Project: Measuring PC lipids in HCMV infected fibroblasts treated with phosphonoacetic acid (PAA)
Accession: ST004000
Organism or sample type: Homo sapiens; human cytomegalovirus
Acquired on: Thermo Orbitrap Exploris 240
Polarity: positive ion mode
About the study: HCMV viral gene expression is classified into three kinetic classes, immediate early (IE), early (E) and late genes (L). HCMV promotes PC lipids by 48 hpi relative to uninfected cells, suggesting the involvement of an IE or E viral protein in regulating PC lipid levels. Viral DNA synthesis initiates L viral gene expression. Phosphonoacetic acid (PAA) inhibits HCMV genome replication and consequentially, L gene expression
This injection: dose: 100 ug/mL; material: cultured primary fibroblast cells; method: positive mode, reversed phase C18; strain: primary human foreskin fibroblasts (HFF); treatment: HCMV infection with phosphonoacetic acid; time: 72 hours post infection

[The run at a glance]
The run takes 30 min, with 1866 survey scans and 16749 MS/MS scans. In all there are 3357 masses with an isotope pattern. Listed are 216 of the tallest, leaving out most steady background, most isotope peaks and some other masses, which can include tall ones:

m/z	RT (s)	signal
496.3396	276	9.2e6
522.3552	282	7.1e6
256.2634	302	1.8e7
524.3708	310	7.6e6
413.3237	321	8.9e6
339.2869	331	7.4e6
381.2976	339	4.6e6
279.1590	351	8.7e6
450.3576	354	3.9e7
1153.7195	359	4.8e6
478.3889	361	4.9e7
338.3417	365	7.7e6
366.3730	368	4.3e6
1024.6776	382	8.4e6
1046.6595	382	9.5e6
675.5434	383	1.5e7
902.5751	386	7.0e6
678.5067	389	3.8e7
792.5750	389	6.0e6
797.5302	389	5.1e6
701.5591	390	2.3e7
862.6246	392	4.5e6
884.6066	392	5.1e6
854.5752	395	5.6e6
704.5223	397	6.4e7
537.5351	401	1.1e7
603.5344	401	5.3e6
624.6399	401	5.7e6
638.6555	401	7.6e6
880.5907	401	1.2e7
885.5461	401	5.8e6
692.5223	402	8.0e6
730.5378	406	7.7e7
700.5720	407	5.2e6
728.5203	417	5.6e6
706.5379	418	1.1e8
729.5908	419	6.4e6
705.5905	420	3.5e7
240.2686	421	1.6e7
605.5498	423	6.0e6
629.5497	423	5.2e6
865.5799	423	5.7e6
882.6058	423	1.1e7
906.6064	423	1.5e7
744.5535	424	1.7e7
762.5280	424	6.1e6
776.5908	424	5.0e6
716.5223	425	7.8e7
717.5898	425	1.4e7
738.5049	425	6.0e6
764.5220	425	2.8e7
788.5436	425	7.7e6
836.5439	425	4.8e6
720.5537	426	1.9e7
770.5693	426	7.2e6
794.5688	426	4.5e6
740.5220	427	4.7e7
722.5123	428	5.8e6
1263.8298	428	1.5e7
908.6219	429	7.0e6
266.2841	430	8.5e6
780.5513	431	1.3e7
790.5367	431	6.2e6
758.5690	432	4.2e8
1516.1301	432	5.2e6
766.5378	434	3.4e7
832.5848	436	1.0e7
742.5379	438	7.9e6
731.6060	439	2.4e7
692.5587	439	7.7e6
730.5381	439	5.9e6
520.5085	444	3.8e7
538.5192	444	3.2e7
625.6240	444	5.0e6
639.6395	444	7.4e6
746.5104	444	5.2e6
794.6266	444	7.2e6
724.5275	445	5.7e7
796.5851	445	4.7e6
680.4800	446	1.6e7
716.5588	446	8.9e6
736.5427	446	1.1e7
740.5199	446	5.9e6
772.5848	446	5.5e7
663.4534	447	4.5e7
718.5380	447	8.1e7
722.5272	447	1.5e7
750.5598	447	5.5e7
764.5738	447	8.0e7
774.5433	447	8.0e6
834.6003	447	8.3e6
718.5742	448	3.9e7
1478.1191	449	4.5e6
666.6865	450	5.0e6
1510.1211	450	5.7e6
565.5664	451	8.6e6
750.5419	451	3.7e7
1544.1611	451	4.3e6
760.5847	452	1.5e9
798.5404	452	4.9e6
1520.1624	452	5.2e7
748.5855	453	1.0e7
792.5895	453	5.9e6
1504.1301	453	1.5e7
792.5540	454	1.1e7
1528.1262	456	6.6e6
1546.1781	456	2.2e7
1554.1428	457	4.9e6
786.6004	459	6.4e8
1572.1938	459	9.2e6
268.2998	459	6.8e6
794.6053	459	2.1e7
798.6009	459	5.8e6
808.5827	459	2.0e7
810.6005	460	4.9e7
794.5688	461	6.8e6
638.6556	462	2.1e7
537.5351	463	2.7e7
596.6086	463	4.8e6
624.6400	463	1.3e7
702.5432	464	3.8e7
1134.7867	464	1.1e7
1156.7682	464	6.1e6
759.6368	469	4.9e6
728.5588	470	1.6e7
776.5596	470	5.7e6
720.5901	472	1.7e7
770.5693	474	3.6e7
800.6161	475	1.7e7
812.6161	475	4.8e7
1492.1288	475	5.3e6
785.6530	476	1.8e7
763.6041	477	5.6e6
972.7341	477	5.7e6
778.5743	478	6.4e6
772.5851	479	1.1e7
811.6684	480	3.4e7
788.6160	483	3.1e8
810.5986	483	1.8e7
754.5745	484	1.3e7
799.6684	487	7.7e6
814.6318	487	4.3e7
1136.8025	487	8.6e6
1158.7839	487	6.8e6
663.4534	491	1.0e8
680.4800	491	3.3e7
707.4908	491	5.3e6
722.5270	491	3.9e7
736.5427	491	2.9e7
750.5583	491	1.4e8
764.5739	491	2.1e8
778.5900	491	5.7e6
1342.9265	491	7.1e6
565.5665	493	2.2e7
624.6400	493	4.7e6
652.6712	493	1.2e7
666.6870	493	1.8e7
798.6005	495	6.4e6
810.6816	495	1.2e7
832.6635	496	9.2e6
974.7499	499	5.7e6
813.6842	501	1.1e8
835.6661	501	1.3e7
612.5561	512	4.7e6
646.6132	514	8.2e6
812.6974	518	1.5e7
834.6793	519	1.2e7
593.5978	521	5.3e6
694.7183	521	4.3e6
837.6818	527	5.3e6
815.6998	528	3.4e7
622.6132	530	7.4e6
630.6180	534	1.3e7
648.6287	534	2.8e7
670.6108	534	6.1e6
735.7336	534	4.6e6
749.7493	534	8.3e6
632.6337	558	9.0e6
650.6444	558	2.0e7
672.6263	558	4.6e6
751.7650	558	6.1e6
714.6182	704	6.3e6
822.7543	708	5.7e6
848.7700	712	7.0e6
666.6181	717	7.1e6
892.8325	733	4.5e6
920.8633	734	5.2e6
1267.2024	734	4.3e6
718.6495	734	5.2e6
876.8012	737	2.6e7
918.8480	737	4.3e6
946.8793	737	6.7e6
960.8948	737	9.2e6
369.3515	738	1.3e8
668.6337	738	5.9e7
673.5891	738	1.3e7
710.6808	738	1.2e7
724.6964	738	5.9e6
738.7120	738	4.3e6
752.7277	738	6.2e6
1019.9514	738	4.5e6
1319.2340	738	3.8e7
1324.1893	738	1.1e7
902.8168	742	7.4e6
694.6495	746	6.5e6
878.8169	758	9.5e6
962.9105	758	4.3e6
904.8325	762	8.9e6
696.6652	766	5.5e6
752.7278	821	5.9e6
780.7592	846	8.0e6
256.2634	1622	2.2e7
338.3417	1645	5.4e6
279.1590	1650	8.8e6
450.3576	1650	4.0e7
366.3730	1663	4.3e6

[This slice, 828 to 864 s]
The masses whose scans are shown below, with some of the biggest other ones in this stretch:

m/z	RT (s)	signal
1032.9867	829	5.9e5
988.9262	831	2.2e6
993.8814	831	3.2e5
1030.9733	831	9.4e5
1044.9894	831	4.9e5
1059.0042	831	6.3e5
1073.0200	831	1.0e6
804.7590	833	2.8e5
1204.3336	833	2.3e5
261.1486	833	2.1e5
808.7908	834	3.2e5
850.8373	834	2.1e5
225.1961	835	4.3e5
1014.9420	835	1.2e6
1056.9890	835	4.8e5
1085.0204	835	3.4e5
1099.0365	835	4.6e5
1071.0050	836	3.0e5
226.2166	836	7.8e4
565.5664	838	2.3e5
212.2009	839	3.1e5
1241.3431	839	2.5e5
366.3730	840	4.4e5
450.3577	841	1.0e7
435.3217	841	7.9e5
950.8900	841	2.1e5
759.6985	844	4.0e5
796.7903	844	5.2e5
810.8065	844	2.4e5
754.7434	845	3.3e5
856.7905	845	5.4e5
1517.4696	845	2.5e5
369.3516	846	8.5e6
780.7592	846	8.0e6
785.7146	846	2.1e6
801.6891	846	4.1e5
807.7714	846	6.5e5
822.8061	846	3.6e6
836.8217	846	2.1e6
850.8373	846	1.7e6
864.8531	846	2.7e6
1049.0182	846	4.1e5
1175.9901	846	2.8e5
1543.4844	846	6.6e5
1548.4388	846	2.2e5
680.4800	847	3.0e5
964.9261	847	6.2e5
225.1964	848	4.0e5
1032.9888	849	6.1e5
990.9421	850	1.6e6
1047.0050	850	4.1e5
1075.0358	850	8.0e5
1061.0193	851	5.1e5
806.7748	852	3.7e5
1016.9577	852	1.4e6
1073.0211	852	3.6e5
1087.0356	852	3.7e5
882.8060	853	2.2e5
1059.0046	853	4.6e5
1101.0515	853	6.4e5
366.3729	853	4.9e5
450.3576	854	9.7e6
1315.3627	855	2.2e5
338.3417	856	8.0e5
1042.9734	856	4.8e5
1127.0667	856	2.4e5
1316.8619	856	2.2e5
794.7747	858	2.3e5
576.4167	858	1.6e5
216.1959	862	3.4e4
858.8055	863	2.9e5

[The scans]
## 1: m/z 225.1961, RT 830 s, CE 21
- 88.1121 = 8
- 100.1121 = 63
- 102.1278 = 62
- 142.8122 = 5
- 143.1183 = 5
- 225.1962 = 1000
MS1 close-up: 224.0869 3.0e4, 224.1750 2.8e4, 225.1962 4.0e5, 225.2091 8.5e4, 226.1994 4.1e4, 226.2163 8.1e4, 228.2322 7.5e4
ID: Dicyclohexylurea, O=C(NC1CCCCC1)NC1CCCCC1; C13H24N2O, [M+H]+. No standard was run.
Peak formulas, by exact mass: 225.1962 = precursor; 143.1183 = C7H15N2O+ from *NC(=O)NC1CCCCC1; 102.1278 = C6H16N+ (loss of C7H9NO); 100.1121 = C6H14N+ from *NC1CCCCC1; 88.1121 = C5H14N+ (loss of C8H11NO)
Structure candidates for C13H24N2O [M+H]+, most likely first: Dicyclohexylurea, O=C(NC1CCCCC1)NC1CCCCC1: 92%; not listed: 8%

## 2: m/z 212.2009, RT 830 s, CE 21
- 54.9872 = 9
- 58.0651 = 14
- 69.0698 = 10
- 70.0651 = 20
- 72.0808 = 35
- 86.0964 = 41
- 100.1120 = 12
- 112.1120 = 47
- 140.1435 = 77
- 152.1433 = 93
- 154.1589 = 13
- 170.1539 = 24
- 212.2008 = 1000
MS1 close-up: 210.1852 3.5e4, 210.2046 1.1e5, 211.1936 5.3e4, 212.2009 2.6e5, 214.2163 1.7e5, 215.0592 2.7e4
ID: The ion is C13H26NO+.
Peak formulas, by exact mass: 212.2008 = precursor; 170.1539 = C10H20NO+ (loss of C3H6); 154.1589 = C10H20N+ (loss of C3H6O); 152.1433 = C10H18N+ (loss of C3H8O); 140.1435 = C9H18N+ (loss of C4H8O); 112.1120 = C7H14N+ (loss of C6H12O); 100.1120 = C6H14N+ (loss of C7H12O); 86.0964 = C5H12N+ (loss of C8H14O); 72.0808 = C4H10N+ (loss of C9H16O); 70.0651 = C4H8N+ (loss of C9H18O); 69.0698 = C5H9+ (loss of C8H17NO); 58.0651 = C3H8N+ (loss of C10H18O)

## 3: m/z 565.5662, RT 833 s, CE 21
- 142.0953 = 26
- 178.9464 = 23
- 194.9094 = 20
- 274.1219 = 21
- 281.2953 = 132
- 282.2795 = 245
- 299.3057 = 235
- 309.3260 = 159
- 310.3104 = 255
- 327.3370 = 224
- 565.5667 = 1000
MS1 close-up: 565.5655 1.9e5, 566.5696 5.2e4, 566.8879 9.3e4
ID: The ion is C36H73N2O2+.
Peak formulas, by exact mass: 565.5667 = precursor; 327.3370 = C20H43N2O+; 310.3104 = C20H40NO+; 309.3260 = C20H41N2+; 299.3057 = C18H39N2O+; 282.2795 = C18H36NO+; 281.2953 = C18H37N2+

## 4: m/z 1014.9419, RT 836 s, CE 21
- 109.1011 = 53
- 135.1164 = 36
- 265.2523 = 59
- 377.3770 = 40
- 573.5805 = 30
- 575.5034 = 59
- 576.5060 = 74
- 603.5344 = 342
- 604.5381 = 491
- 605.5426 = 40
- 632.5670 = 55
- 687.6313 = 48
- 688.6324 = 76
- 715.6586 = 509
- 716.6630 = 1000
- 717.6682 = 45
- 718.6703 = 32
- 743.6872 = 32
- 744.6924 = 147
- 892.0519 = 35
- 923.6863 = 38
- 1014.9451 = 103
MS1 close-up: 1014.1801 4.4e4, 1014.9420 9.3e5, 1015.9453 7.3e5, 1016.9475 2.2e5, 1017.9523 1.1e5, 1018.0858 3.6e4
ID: Lipid: TG 62:3 (C65H120O6, [M+NH4]+). Only the total of carbons and double bonds is known.
Peak formulas, by exact mass: 1014.9451 = precursor; 715.6586 = C47H87O4+; 603.5344 = C39H71O4+; 575.5034 = C37H67O4+; 377.3770 = C26H49O+; 265.2523 = C18H33O+; 109.1011 = C8H13+

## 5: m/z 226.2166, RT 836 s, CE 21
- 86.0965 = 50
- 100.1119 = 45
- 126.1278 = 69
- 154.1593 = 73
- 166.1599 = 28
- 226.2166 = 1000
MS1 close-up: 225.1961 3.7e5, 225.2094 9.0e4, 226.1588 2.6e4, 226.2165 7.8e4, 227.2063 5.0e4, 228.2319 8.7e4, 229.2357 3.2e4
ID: The ion is C14H28NO+.
Peak formulas, by exact mass: 226.2166 = precursor; 166.1599 = C11H20N+ (loss of C3H8O); 154.1593 = C10H20N+ (loss of C4H8O); 126.1278 = C8H16N+ (loss of C6H12O); 100.1119 = C6H14N+ (loss of C8H14O); 86.0965 = C5H12N+ (loss of C9H16O)

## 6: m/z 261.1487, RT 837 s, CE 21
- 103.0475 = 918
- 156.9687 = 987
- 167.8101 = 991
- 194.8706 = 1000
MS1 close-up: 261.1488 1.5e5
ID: Best ion formula, uncertain: C16H21O3+. A better scan would help confirm this.

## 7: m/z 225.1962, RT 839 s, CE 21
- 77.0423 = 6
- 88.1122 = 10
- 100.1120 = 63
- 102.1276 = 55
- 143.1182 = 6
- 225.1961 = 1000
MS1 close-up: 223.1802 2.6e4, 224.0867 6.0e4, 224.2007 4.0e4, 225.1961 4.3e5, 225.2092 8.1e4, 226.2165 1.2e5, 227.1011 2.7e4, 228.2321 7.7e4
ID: Dicyclohexylurea, O=C(NC1CCCCC1)NC1CCCCC1; C13H24N2O, [M+H]+. No standard was run.
Peak formulas, by exact mass: 225.1961 = precursor; 143.1182 = C7H15N2O+ from *NC(=O)NC1CCCCC1; 102.1276 = C6H16N+ (loss of C7H9NO); 100.1120 = C6H14N+ from *NC1CCCCC1; 88.1122 = C5H14N+ (loss of C8H11NO)
Structure candidates for C13H24N2O [M+H]+, most likely first: Dicyclohexylurea, O=C(NC1CCCCC1)NC1CCCCC1: 92%; not listed: 8%

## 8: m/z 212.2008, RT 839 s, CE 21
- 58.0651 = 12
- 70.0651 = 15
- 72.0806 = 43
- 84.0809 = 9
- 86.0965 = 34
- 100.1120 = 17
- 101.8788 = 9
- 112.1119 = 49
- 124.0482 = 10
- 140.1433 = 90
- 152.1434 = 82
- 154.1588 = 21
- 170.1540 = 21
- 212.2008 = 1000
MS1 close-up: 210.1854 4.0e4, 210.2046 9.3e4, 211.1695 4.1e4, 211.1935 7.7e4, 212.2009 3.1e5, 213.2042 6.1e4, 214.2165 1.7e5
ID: The ion is C13H26NO+.
Peak formulas, by exact mass: 212.2008 = precursor; 170.1540 = C10H20NO+ (loss of C3H6); 154.1588 = C10H20N+ (loss of C3H6O); 152.1434 = C10H18N+ (loss of C3H8O); 140.1433 = C9H18N+ (loss of C4H8O); 112.1119 = C7H14N+ (loss of C6H12O); 100.1120 = C6H14N+ (loss of C7H12O); 86.0965 = C5H12N+ (loss of C8H14O); 84.0809 = C5H10N+ (loss of C8H16O); 72.0806 = C4H10N+ (loss of C9H16O); 70.0651 = C4H8N+ (loss of C9H18O); 58.0651 = C3H8N+ (loss of C10H18O)

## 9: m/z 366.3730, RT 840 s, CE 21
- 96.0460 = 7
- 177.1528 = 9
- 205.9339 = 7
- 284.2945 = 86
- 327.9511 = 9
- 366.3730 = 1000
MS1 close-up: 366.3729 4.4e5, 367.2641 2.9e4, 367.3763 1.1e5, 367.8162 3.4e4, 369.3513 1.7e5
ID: The ion is C24H48NO+.
Peak formulas, by exact mass: 366.3730 = precursor; 284.2945 = C18H38NO+ (loss of C6H10)

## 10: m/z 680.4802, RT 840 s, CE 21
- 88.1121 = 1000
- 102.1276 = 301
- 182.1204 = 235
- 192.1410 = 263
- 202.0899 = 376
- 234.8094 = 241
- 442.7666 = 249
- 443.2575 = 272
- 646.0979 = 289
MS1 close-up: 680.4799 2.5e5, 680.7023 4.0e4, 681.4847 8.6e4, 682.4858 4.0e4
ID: The ion is C42H67NO4P+. Another ion of the same compound would help confirm this.
Peak formulas, by exact mass: 443.2575 = C26H38NO3P+•

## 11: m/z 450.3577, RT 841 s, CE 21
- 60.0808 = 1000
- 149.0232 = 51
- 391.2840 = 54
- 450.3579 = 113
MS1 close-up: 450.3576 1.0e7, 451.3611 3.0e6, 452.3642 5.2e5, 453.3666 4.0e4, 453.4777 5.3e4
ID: The ion is C27H48NO4+.
Peak formulas, by exact mass: 450.3579 = precursor; 391.2840 = C24H39O4+ (loss of C3H9N); 149.0232 = C8H5O3+; 60.0808 = C3H10N+

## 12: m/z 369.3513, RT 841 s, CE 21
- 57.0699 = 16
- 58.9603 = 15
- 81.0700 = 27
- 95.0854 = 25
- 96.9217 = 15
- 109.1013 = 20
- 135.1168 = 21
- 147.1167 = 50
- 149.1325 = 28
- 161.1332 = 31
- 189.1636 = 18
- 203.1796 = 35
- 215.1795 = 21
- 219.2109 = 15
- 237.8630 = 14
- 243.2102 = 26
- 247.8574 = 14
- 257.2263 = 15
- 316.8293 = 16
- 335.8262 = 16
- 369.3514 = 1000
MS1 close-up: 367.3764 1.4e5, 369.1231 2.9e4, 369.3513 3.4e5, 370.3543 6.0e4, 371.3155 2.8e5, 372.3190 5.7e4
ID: The ion is C27H45+.
Peak formulas, by exact mass: 369.3514 = precursor; 257.2263 = C19H29+ (loss of C8H16); 243.2102 = C18H27+ (loss of C9H18); 219.2109 = C16H27+ (loss of C11H18); 215.1795 = C16H23+ (loss of C11H22); 203.1796 = C15H23+ (loss of C12H22); 189.1636 = C14H21+ (loss of C13H24); 161.1332 = C12H17+; 149.1325 = C11H17+; 147.1167 = C11H15+; 135.1168 = C10H15+; 109.1013 = C8H13+; 95.0854 = C7H11+; 81.0700 = C6H9+; 57.0699 = C4H9+

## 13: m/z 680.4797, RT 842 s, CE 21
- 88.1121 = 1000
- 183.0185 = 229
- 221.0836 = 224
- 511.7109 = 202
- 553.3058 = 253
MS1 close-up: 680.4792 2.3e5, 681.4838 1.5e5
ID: The ion is C42H67NO4P+. Another ion of the same compound would help confirm this.
Peak formulas, by exact mass: 221.0836 = C15H11NO+•

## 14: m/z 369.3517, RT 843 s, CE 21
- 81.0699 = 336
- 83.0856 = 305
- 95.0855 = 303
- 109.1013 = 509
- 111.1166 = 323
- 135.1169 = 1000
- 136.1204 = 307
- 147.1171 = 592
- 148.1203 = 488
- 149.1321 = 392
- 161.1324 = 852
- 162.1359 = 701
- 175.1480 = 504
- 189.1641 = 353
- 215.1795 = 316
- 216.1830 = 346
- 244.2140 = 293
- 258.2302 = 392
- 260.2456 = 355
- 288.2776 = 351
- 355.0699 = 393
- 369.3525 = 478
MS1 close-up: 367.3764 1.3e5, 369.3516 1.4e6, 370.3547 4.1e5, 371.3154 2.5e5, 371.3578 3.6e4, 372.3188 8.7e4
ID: The ion is C27H45+.
Peak formulas, by exact mass: 369.3525 = precursor; 215.1795 = C16H23+ (loss of C11H22); 189.1641 = C14H21+ (loss of C13H24); 175.1480 = C13H19+ (loss of C14H26); 161.1324 = C12H17+; 149.1321 = C11H17+; 147.1171 = C11H15+; 135.1169 = C10H15+; 111.1166 = C8H15+; 109.1013 = C8H13+; 95.0855 = C7H11+; 83.0856 = C6H11+; 81.0699 = C6H9+

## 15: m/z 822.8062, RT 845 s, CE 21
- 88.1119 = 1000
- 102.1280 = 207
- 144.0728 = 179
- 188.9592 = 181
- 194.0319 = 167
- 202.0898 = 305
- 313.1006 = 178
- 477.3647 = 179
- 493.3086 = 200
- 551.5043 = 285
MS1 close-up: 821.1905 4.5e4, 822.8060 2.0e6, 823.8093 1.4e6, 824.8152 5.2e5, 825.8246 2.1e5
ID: Formula: undetermined. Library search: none.

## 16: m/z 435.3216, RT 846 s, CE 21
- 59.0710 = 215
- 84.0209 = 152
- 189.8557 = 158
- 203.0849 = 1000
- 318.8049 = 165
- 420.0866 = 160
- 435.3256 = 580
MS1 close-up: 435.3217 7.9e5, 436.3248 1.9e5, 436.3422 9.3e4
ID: Candidate ion formulas, none certain: C25H43N2O4+ 0.48. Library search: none.

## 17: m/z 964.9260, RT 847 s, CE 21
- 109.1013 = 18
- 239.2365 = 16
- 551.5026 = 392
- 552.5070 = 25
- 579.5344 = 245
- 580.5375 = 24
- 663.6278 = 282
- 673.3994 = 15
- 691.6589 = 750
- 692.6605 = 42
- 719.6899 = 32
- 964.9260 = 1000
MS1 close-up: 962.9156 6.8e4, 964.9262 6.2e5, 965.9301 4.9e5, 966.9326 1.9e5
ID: Lipid: TG 58:0 (C61H118O6, [M+NH4]+). Sum composition; the individual chains are not resolved.
Peak formulas, by exact mass: 964.9260 = precursor; 719.6899 = C47H91O4+; 691.6589 = C45H87O4+; 663.6278 = C43H83O4+; 579.5344 = C37H71O4+; 551.5026 = C35H67O4+

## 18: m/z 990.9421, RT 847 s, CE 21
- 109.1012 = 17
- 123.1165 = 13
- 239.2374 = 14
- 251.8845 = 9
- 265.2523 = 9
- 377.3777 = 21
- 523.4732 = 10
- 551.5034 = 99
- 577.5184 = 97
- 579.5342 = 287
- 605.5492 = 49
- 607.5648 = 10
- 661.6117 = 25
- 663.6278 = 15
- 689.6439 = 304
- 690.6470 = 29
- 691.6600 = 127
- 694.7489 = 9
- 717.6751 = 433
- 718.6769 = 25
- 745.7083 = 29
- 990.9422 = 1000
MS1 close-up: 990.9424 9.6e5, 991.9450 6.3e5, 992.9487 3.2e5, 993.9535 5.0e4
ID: Level 3: TG 60:1 | C63H120O6 | [M+NH4]+.
Peak formulas, by exact mass: 990.9422 = precursor; 745.7083 = C49H93O4+; 717.6751 = C47H89O4+; 691.6600 = C45H87O4+; 689.6439 = C45H85O4+; 661.6117 = C43H81O4+; 605.5492 = C39H73O4+; 579.5342 = C37H71O4+; 577.5184 = C37H69O4+; 551.5034 = C35H67O4+; 377.3777 = C26H49O+

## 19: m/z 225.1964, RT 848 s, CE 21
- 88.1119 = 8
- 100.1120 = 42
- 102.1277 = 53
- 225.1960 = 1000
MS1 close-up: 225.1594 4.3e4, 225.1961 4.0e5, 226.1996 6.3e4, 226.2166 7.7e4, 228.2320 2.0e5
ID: Dicyclohexylurea, O=C(NC1CCCCC1)NC1CCCCC1; C13H24N2O, [M+H]+. No standard was run.
Peak formulas, by exact mass: 225.1960 = precursor; 102.1277 = C6H16N+ (loss of C7H9NO); 100.1120 = C6H14N+ from *NC1CCCCC1; 88.1119 = C5H14N+ (loss of C8H11NO)
Structure candidates for C13H24N2O [M+H]+, most likely first: Dicyclohexylurea, O=C(NC1CCCCC1)NC1CCCCC1: 92%; not listed: 8%

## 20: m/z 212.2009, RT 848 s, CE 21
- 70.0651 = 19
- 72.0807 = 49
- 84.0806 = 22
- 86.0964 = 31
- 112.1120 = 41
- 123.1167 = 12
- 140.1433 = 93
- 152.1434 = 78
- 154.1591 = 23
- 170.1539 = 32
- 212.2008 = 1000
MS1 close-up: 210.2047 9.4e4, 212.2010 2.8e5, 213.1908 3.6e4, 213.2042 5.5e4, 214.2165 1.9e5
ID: The ion is C13H26NO+.
Peak formulas, by exact mass: 212.2008 = precursor; 170.1539 = C10H20NO+ (loss of C3H6); 154.1591 = C10H20N+ (loss of C3H6O); 152.1434 = C10H18N+ (loss of C3H8O); 140.1433 = C9H18N+ (loss of C4H8O); 123.1167 = C9H15+ (loss of C4H11NO); 112.1120 = C7H14N+ (loss of C6H12O); 86.0964 = C5H12N+ (loss of C8H14O); 84.0806 = C5H10N+ (loss of C8H16O); 72.0807 = C4H10N+ (loss of C9H16O); 70.0651 = C4H8N+ (loss of C9H18O)

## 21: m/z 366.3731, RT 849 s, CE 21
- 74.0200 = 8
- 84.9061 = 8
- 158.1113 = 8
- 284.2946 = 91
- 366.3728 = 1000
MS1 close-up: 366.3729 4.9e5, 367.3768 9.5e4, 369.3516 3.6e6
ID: The ion is C24H48NO+.
Peak formulas, by exact mass: 366.3728 = precursor; 284.2946 = C18H38NO+ (loss of C6H10)
Structure candidates for C24H47NO [M+H]+, most likely first: N-cyclohexyloctadecanamide, CCCCCCCCCCCCCCCCCC(=O)NC1CCCCC1: 14%; not listed: 86%

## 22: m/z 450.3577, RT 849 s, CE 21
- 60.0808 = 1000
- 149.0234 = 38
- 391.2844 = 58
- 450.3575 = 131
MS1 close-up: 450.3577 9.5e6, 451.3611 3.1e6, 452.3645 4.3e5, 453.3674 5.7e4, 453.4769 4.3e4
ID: The ion is C27H48NO4+.
Peak formulas, by exact mass: 450.3575 = precursor; 391.2844 = C24H39O4+ (loss of C3H9N); 60.0808 = C3H10N+

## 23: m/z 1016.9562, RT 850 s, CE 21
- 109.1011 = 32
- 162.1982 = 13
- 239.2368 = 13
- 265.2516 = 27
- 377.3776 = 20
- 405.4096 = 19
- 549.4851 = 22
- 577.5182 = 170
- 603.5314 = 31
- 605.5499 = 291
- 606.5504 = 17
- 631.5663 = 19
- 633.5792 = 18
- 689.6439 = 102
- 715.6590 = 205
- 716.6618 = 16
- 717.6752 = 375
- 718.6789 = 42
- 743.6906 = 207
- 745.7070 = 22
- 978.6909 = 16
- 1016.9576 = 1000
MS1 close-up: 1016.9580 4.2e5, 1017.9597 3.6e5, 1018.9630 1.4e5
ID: Level 3: TG 62:2 | C65H122O6 | [M+NH4]+. Sum composition; the individual chains are not resolved.
Peak formulas, by exact mass: 1016.9576 = precursor; 745.7070 = C49H93O4+; 743.6906 = C49H91O4+; 717.6752 = C47H89O4+; 715.6590 = C47H87O4+; 689.6439 = C45H85O4+; 631.5663 = C41H75O4+; 605.5499 = C39H73O4+; 577.5182 = C37H69O4+; 405.4096 = C28H53O+; 377.3776 = C26H49O+; 265.2516 = C18H33O+; 109.1011 = C8H13+

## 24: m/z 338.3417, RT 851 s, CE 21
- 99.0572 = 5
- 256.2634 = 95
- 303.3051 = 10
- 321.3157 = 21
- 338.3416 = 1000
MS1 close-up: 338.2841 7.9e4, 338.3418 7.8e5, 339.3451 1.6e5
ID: The ion is C22H44NO+.
Peak formulas, by exact mass: 338.3416 = precursor; 321.3157 = C22H41O+ (loss of NH3); 303.3051 = C22H39+ (loss of H2O + NH3); 256.2634 = C16H34NO+ (loss of C6H10)
Structure candidates for C22H43NO [M+H]+, most likely first: N-cyclohexylhexadecanamide, CCCCCCCCCCCCCCCC(=O)NC1CCCCC1: 14%; not listed: 86%

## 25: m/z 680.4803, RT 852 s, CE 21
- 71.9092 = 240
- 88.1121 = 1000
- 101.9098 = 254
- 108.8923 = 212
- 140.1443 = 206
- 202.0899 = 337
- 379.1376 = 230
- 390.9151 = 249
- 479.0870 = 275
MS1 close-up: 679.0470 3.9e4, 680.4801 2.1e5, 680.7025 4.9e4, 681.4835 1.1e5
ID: The ion is C42H67NO4P+. Another ion of the same compound would help confirm this.

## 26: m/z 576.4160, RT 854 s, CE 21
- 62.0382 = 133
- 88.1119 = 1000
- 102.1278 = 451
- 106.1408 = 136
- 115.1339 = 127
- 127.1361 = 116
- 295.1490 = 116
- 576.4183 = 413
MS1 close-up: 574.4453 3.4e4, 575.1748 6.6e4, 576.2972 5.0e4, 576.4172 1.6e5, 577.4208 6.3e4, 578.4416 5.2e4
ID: Candidate ion formulas, none certain: C36H54N3O3+ 0.08. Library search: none.

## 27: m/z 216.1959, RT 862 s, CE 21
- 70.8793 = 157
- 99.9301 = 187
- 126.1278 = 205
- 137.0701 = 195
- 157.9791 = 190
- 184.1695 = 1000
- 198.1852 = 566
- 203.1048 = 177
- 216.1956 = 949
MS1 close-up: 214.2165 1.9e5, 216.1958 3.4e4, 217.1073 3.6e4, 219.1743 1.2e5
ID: Ion C12H26NO2+, likely [M+H]+ of C12H25NO2; structure open.
Peak formulas, by exact mass: 216.1956 = precursor; 198.1852 = C12H24NO+ (loss of H2O); 184.1695 = C11H22NO+ (loss of CH4O); 126.1278 = C8H16N+ (loss of C4H10O2)

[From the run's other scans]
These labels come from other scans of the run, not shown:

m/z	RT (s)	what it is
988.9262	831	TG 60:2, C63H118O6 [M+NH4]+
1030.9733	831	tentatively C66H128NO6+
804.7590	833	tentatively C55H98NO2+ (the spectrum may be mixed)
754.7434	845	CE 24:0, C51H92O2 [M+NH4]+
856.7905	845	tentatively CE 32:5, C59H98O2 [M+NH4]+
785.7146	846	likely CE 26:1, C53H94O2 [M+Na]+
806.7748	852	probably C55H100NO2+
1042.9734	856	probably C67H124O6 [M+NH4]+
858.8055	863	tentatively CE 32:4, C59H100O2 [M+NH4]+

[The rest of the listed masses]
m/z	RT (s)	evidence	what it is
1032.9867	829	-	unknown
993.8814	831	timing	probably [M+Na]+ of the molecule that gives 988.9262 (TG 60:2)
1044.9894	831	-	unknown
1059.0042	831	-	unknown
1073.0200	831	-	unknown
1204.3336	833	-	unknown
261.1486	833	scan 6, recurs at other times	tentatively C16H21O3+ (perhaps background, or a peak's tail)
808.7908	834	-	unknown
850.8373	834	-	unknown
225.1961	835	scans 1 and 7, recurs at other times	Dicyclohexylurea, C13H24N2O [M+H]+, usually a lab contaminant (perhaps background, or a peak's tail)
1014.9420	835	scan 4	TG 62:3, C65H120O6 [M+NH4]+
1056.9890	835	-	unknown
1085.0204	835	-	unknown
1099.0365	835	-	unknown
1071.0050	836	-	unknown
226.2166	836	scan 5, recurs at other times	C14H28NO+ (perhaps background, or a peak's tail)
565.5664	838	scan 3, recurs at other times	C36H73N2O2+ (perhaps background, or a peak's tail)
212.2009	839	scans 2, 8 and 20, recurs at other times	C13H26NO+ (perhaps background, or a peak's tail)
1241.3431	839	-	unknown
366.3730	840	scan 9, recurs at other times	C24H48NO+ (perhaps background, or a peak's tail)
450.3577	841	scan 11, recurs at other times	C27H48NO4+ (perhaps background, or a peak's tail)
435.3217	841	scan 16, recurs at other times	unknown (perhaps background, or a peak's tail)
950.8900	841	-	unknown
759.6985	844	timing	probably [M+Na]+ of the molecule that gives 754.7434 (CE 24:0)
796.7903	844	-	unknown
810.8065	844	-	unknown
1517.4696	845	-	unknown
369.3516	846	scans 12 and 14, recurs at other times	C27H45+ (perhaps background, or a peak's tail)
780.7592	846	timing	probably [M+NH4]+ of the molecule that gives 785.7146 (likely CE 26:1)
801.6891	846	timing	probably [M+K]+ of the molecule that gives 785.7146 (likely CE 26:1)
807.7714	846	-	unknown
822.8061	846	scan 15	unknown
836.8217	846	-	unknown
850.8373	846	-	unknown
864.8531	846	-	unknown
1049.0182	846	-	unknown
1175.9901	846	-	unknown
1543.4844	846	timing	probably [2M+NH4]+ of the molecule that gives 785.7146 (likely CE 26:1)
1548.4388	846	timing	probably [2M+Na]+ of the molecule that gives 785.7146 (likely CE 26:1)
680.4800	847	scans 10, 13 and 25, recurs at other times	probably C42H67NO4P+ (perhaps background, or a peak's tail)
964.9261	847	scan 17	TG 58:0, C61H118O6 [M+NH4]+
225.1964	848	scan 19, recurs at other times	Dicyclohexylurea, C13H24N2O [M+H]+, usually a lab contaminant (perhaps background, or a peak's tail)
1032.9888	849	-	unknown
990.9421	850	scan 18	TG 60:1, C63H120O6 [M+NH4]+
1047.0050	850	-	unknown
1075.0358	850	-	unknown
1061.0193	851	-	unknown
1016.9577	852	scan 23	TG 62:2, C65H122O6 [M+NH4]+
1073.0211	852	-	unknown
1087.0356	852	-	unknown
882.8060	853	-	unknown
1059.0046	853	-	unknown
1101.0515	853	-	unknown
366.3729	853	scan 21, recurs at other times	C24H48NO+ (perhaps background, or a peak's tail)
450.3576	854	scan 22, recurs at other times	C27H48NO4+ (perhaps background, or a peak's tail)
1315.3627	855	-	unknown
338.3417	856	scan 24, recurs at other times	C22H44NO+ (perhaps background, or a peak's tail)
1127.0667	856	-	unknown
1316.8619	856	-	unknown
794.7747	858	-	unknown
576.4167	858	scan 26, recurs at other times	unknown (perhaps background, or a peak's tail)
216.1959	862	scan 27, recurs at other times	probably C12H25NO2 [M+H]+ (perhaps background, or a peak's tail)

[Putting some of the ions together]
- At 831 s, 2 masses probably come from one molecule, TG 60:2 (C63H118O6): 988.9262 [M+NH4]+ and 993.8814 [M+Na]+.
- At 845 s, 2 masses probably come from one molecule, CE 24:0 (C51H92O2): 754.7434 [M+NH4]+ and 759.6985 [M+Na]+.
- At 846 s, 5 masses probably come from one molecule, likely CE 26:1 (C53H94O2): 785.7146 [M+Na]+, 780.7592 [M+NH4]+, 801.6891 [M+K]+, 1548.4388 [2M+Na]+ and 1543.4844 [2M+NH4]+.